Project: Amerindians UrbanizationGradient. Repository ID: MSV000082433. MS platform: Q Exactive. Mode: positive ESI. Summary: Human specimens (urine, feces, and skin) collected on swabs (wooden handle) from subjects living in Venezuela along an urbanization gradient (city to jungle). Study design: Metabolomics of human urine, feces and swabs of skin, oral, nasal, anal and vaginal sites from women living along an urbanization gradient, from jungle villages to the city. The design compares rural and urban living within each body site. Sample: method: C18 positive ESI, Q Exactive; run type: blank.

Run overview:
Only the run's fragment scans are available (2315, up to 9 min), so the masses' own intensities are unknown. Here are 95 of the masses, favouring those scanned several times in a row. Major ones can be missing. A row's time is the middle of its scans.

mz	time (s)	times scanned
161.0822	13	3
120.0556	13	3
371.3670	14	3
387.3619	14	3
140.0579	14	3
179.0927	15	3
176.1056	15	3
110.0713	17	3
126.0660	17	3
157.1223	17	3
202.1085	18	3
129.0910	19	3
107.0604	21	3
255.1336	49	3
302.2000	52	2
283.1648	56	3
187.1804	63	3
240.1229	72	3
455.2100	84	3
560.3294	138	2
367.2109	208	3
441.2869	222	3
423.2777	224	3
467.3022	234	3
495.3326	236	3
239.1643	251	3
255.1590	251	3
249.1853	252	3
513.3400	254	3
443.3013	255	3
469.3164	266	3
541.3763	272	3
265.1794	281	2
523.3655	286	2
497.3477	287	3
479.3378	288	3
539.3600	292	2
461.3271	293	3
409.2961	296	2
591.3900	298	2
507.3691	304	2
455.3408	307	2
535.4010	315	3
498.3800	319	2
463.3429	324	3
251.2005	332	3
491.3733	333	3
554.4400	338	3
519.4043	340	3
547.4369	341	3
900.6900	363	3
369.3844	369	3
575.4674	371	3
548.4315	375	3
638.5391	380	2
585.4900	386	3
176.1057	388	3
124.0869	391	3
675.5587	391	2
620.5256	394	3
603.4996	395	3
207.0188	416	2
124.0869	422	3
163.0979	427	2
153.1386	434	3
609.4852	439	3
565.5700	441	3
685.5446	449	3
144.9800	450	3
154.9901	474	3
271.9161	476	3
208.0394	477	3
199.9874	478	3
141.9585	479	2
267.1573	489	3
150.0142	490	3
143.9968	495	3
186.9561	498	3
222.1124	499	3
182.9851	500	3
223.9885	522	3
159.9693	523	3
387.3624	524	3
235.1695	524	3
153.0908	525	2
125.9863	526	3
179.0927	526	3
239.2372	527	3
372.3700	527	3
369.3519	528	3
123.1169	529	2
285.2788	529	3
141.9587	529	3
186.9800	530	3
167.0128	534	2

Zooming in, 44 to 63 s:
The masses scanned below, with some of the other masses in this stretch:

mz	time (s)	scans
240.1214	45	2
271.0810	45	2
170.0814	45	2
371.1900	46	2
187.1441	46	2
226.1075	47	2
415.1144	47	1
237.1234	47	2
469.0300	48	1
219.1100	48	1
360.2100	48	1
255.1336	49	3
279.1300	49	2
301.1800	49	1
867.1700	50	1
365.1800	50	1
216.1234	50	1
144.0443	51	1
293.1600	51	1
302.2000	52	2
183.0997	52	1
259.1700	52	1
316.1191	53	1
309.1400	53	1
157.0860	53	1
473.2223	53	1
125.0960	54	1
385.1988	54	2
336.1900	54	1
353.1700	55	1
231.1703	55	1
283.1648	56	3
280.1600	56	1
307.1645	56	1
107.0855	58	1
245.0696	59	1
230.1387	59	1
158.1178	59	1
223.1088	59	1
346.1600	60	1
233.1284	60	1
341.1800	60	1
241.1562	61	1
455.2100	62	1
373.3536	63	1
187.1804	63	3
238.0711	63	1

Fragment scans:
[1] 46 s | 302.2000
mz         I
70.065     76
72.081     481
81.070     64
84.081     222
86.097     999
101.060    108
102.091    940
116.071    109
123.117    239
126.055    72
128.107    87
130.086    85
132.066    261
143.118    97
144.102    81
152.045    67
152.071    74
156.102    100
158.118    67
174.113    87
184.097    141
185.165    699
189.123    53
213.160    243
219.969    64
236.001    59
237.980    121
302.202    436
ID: Low-mass fragments fit 123.117 C9H15+, 86.097 C5H12N+, 84.081 C5H10N+, 81.070 C6H9+, 72.081 C4H10N+, 70.065 C4H8N+. Possible markers: 86.097 (leucine or isoleucine immonium), 84.081 (lysine or pipecolate immonium).

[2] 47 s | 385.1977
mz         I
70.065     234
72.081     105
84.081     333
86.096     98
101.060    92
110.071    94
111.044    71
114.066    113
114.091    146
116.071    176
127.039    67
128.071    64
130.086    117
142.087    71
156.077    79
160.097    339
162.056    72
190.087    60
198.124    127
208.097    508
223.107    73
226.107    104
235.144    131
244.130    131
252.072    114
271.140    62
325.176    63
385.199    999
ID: Neutral losses: C2H4O2 to 325.176. Low-mass fragments fit 142.087 C7H12NO2+, 116.071 C5H10NO2+, 86.096 C5H12N+, 84.081 C5H10N+, 72.081 C4H10N+, 70.065 C4H8N+. Possible markers: 86.096 (leucine or isoleucine immonium), 84.081 (lysine or pipecolate immonium), 70.065 (proline immonium).

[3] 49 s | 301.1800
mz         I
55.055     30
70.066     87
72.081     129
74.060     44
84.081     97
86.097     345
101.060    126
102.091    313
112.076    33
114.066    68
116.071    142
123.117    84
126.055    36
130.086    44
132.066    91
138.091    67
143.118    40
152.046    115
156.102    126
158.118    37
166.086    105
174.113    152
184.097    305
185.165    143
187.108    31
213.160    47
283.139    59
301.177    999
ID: Low-mass fragments fit 123.117 C9H15+, 86.097 C5H12N+, 84.081 C5H10N+, 74.060 C3H8NO+, 72.081 C4H10N+, 70.066 C4H8N+, 55.055 C4H7+. Possible markers: 86.097 (leucine or isoleucine immonium), 84.081 (lysine or pipecolate immonium), 70.066 (proline immonium).

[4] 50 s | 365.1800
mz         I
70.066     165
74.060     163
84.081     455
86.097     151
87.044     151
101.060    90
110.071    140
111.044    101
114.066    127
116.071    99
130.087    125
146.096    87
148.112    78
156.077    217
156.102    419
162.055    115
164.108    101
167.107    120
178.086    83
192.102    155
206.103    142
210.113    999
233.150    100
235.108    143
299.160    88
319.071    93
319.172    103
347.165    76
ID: Formula candidates: C17H25N4O5+, score 0.14. Low-mass fragments fit 164.108 C10H14NO+, 148.112 C10H14N+, 146.096 C10H12N+, 116.071 C5H10NO2+, 87.044 C4H7O2+, 86.097 C5H12N+, 84.081 C5H10N+, 74.060 C3H8NO+, 70.066 C4H8N+. Possible markers: 86.097 (leucine or isoleucine immonium), 84.081 (lysine or pipecolate immonium), 70.066 (proline immonium).

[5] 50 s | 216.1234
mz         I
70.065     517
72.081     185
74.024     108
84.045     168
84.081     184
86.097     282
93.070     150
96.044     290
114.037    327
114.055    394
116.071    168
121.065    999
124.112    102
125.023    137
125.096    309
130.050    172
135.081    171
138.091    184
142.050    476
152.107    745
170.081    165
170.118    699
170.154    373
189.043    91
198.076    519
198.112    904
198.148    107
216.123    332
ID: Likely formula C10H17NO4 ([M+H]+, ion C10H18NO4+).
Assigned peaks:
70.065: C4H8N+
72.081: C4H10N+
74.024: C2H4NO2+
84.045: C4H6NO+
84.081: C5H10N+
86.097: C5H12N+
93.070: C7H9+
96.044: C5H6NO+
114.055: C5H8NO2+
116.071: C5H10NO2+
121.065: C8H9O+
124.112: C8H14N+
125.096: C8H13O+
130.050: C5H8NO3+
135.081: C9H11O+
138.091: C8H12NO+
142.050: C6H8NO3+
152.107: C9H14NO+
170.081: C8H12NO3+
170.118: C9H16NO2+
198.112: C10H16NO3+
216.123: C10H18NO4+ (precursor)

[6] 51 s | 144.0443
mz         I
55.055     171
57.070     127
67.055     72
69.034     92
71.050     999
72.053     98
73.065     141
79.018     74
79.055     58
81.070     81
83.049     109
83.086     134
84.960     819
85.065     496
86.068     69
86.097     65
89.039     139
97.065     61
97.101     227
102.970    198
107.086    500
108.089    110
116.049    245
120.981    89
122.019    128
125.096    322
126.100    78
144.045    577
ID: Tentative composition C9H6NO+. This scan alone may not settle the call. Much of the strong signal is not assigned to this ion.

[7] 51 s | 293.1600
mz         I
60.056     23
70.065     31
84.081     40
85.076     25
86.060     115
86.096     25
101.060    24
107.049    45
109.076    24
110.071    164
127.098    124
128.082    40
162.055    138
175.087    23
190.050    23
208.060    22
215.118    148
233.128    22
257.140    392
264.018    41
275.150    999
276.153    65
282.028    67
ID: Formula candidates: C14H21N4O3+, score 0.32. Neutral losses: H2O to 275.150, 2 H2O to 257.140. Low-mass fragments fit 86.060 C4H8NO+.

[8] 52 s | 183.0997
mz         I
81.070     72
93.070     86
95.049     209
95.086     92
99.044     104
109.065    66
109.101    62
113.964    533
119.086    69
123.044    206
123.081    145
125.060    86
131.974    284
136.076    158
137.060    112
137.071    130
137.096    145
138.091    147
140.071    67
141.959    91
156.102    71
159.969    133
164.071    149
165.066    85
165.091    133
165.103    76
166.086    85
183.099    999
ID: Tentative composition C6H11N6O+.

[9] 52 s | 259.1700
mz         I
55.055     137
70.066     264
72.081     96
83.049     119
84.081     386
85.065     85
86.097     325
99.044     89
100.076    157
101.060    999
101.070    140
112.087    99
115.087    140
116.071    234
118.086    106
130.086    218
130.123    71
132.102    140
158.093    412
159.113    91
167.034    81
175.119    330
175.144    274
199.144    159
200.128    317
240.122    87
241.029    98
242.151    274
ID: Low-mass fragments fit 86.097 C5H12N+, 84.081 C5H10N+, 72.081 C4H10N+, 70.066 C4H8N+, 55.055 C4H7+. Possible markers: 86.097 (leucine or isoleucine immonium), 84.081 (lysine or pipecolate immonium), 70.066 (proline immonium).

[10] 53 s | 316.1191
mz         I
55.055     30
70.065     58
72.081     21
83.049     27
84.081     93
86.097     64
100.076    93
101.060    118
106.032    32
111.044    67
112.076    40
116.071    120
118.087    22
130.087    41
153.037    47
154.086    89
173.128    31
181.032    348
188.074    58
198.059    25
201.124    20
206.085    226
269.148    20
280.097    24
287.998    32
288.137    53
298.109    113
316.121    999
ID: Formula candidates: C14H22NO5S+, score 0.41. Neutral losses: H2O to 298.109. Low-mass fragments fit 118.087 C5H12NO2+, 116.071 C5H10NO2+, 86.097 C5H12N+, 84.081 C5H10N+, 72.081 C4H10N+, 70.065 C4H8N+, 55.055 C4H7+. Possible markers: 86.097 (leucine or isoleucine immonium), 84.081 (lysine or pipecolate immonium), 70.065 (proline immonium).

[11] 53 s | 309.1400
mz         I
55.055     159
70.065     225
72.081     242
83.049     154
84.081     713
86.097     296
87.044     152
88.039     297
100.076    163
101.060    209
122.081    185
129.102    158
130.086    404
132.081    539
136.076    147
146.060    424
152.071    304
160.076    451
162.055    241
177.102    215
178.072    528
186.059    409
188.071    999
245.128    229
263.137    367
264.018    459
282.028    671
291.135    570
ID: Reads as metal adduct ion.

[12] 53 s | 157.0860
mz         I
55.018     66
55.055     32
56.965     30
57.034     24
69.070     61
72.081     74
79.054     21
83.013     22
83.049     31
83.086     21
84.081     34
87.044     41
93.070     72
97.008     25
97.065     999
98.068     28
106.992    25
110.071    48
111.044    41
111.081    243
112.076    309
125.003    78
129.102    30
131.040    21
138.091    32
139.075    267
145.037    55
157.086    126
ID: Likely formula C8H12O3 ([M+H]+, ion C8H13O3+).
Assigned peaks:
55.018: C3H3O+
69.070: C5H9+
87.044: C4H7O2+
93.070: C7H9+
97.065: C6H9O+
111.044: C6H7O2+
111.081: C7H11O+
139.075: C8H11O2+
157.086: C8H13O3+ (precursor)
Structure candidates for C8H12O3 [M+H]+, most likely first:
6-(2-oxopropyl)oxan-2-one, CC(=O)CC1CCCC(=O)O1 (0.14)
5-butanoyloxolan-2-one, CCCC(=O)C1CCC(=O)O1 (0.08)
3-(3-oxobutyl)oxolan-2-one, CC(=O)CCC1CCOC1=O (0.04)
not listed (0.74)

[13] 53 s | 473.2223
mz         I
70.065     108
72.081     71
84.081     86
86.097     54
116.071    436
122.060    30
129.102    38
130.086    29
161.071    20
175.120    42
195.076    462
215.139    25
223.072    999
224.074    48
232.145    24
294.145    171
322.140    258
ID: Low-mass fragments fit 116.071 C5H10NO2+, 86.097 C5H12N+, 84.081 C5H10N+, 72.081 C4H10N+, 70.065 C4H8N+.

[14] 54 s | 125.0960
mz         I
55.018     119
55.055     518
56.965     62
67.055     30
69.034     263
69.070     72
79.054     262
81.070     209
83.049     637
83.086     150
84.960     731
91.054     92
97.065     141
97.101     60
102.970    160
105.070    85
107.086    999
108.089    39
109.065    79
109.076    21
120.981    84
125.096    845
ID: Tentative composition C8H13O+.
Assigned peaks:
55.018: C3H3O+
55.055: C4H7+
69.034: C4H5O+
69.070: C5H9+
79.054: C6H7+
81.070: C6H9+
83.049: C5H7O+
83.086: C6H11+
91.054: C7H7+
97.065: C6H9O+
97.101: C7H13+
107.086: C8H11+
109.065: C7H9O+
125.096: C8H13O+ (precursor)

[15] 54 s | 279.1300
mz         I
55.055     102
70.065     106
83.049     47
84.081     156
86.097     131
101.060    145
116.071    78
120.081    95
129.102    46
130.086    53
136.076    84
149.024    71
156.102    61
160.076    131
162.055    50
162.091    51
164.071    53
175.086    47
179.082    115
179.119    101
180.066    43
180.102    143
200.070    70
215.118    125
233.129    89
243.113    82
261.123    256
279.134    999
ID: Low-mass fragments fit 120.081 C8H10N+, 116.071 C5H10NO2+, 86.097 C5H12N+, 84.081 C5H10N+, 70.065 C4H8N+, 55.055 C4H7+. Possible markers: 120.081 (phenylalanine immonium), 86.097 (leucine or isoleucine immonium), 84.081 (lysine or pipecolate immonium).

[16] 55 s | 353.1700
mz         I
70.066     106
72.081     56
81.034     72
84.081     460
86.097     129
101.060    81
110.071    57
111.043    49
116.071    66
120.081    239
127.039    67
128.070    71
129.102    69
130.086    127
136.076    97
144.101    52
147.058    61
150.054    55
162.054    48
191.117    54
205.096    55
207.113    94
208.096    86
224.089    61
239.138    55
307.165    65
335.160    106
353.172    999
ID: Likely formula C17H24N2O6 ([M+H]+, ion C17H25N2O6+).
Assigned peaks:
70.066: C4H8N+
72.081: C4H10N+
81.034: C5H5O+
84.081: C5H10N+
86.097: C5H12N+
101.060: C5H9O2+
111.043: C6H7O2+
116.071: C5H10NO2+
120.081: C8H10N+
127.039: C6H7O3+
128.070: C6H10NO2+
129.102: C6H13N2O+
130.086: C6H12NO2+
136.076: C8H10NO+
144.101: C7H14NO2+
150.054: C8H8NO2+
162.054: C9H8NO2+
191.117: C11H15N2O+
205.096: C11H13N2O2+
207.113: C11H15N2O2+
208.096: C11H14NO3+
239.138: C12H19N2O3+
307.165: C16H23N2O4+
335.160: C17H23N2O5+
353.172: C17H25N2O6+ (precursor)
Structure candidates for C17H24N2O6 [M+H]+, most likely first:
CC(=O)NC(CCCCNC(Cc1ccc(O)cc1)C(=O)O)C(=O)O (0.26)
not listed (0.74)

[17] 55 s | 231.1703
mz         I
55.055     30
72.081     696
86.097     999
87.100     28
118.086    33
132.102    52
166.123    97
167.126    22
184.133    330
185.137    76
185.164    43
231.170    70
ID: Tentatively ValylIsoleucine, CCC(C)C(NC(=O)C(N)C(C)C)C(=O)O or a related isomer (C11H22N2O3, [M+H]+).
Assigned peaks:
72.081: C4H10N+
86.097: C5H12N+
132.102: C6H14NO2+
166.123: C10H16NO+
184.133: C10H18NO2+
185.164: C10H21N2O+
231.170: C11H23N2O3+ (precursor)

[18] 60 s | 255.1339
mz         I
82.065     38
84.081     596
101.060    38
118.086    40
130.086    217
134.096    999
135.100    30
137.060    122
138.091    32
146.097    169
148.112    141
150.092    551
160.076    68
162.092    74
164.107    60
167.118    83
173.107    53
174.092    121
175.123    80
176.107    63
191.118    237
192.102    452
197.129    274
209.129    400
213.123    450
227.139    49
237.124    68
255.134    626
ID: Likely formula C12H18N2O4 ([M+H]+, ion C12H19N2O4+).
Assigned peaks:
84.081: C5H10N+
118.086: C5H12NO2+
130.086: C6H12NO2+
134.096: C9H12N+
137.060: C8H9O2+
146.097: C10H12N+
148.112: C10H14N+
150.092: C9H12NO+
160.076: C10H10NO+
162.092: C10H12NO+
164.107: C10H14NO+
167.118: C9H15N2O+
173.107: C11H13N2+
174.092: C11H12NO+
175.123: C11H15N2+
176.107: C11H14NO+
191.118: C11H15N2O+
192.102: C11H14NO2+
197.129: C10H17N2O2+
209.129: C11H17N2O2+
213.123: C10H17N2O3+
227.139: C11H19N2O3+
237.124: C12H17N2O3+
255.134: C12H19N2O4+ (precursor)
Structure candidates for C12H18N2O4 [M+H]+, most likely first:
pyrraline, NC(CCCCn1c(C=O)ccc1CO)C(=O)O (0.09)
NC(CCCCn1cccc1C(=O)CO)C(=O)O (in silico) (0.05)
not listed (0.86)

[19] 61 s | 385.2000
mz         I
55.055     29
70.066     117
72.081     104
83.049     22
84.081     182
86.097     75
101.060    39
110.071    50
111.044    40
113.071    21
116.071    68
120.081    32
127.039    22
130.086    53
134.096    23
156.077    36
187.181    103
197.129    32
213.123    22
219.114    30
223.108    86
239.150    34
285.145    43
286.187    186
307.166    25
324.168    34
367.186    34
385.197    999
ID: Tentative composition C18H29N2O7+.
Assigned peaks:
55.055: C4H7+
70.066: C4H8N+
72.081: C4H10N+
83.049: C5H7O+
84.081: C5H10N+
86.097: C5H12N+
101.060: C5H9O2+
111.044: C6H7O2+
113.071: C5H9N2O+
116.071: C5H10NO2+
120.081: C8H10N+
127.039: C6H7O3+
130.086: C6H12NO2+
134.096: C9H12N+
187.181: C10H23N2O+
197.129: C10H17N2O2+
213.123: C10H17N2O3+
219.114: C12H15N2O2+
223.108: C11H15N2O3+
239.150: C10H23O6+
285.145: C13H21N2O5+
307.166: C16H23N2O4+
324.168: C16H24N2O5+•
367.186: C18H27N2O6+
385.197: C18H29N2O7+ (precursor)

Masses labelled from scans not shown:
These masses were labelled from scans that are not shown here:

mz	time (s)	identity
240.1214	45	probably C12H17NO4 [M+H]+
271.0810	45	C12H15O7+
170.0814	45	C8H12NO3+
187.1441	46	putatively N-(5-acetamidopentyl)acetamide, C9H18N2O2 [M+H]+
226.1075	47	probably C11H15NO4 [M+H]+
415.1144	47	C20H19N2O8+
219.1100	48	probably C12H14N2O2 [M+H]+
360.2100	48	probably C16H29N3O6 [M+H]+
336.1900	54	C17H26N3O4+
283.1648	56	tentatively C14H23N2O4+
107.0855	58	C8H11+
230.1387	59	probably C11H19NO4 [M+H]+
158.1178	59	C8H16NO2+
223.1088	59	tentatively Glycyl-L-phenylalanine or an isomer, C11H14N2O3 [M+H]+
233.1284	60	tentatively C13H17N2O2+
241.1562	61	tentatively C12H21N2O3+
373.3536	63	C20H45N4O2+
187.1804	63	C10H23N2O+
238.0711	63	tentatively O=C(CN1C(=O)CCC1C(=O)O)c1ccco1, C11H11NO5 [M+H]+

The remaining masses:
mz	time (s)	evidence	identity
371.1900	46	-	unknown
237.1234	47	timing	probably [M+H-H2O]+ of the molecule that gives 255.1336 (C12H18N2O4)
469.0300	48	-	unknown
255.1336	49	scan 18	probably C12H18N2O4 [M+H]+
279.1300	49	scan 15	unknown
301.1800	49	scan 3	unknown
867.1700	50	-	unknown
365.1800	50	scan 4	unknown
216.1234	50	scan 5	probably C10H17NO4 [M+H]+
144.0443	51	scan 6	tentatively C9H6NO+ (the spectrum may be mixed)
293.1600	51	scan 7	unknown
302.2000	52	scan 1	unknown
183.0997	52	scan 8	tentatively C6H11N6O+
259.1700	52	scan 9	unknown
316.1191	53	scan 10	unknown
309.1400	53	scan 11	probably a metal adduct ion
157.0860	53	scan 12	probably C8H12O3 [M+H]+
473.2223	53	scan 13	unknown
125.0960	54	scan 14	tentatively C8H13O+
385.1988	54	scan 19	tentatively C18H29N2O7+
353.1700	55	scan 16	probably C17H24N2O6 [M+H]+
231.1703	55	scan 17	tentatively ValylIsoleucine or an isomer, C11H22N2O3 [M+H]+
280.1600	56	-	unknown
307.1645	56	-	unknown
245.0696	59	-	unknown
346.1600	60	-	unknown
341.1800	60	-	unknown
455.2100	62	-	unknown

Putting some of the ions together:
- At 49 s, 2 masses probably come from one molecule, C12H18N2O4: 255.1336 [M+H]+ and 237.1234 [M+H-H2O]+.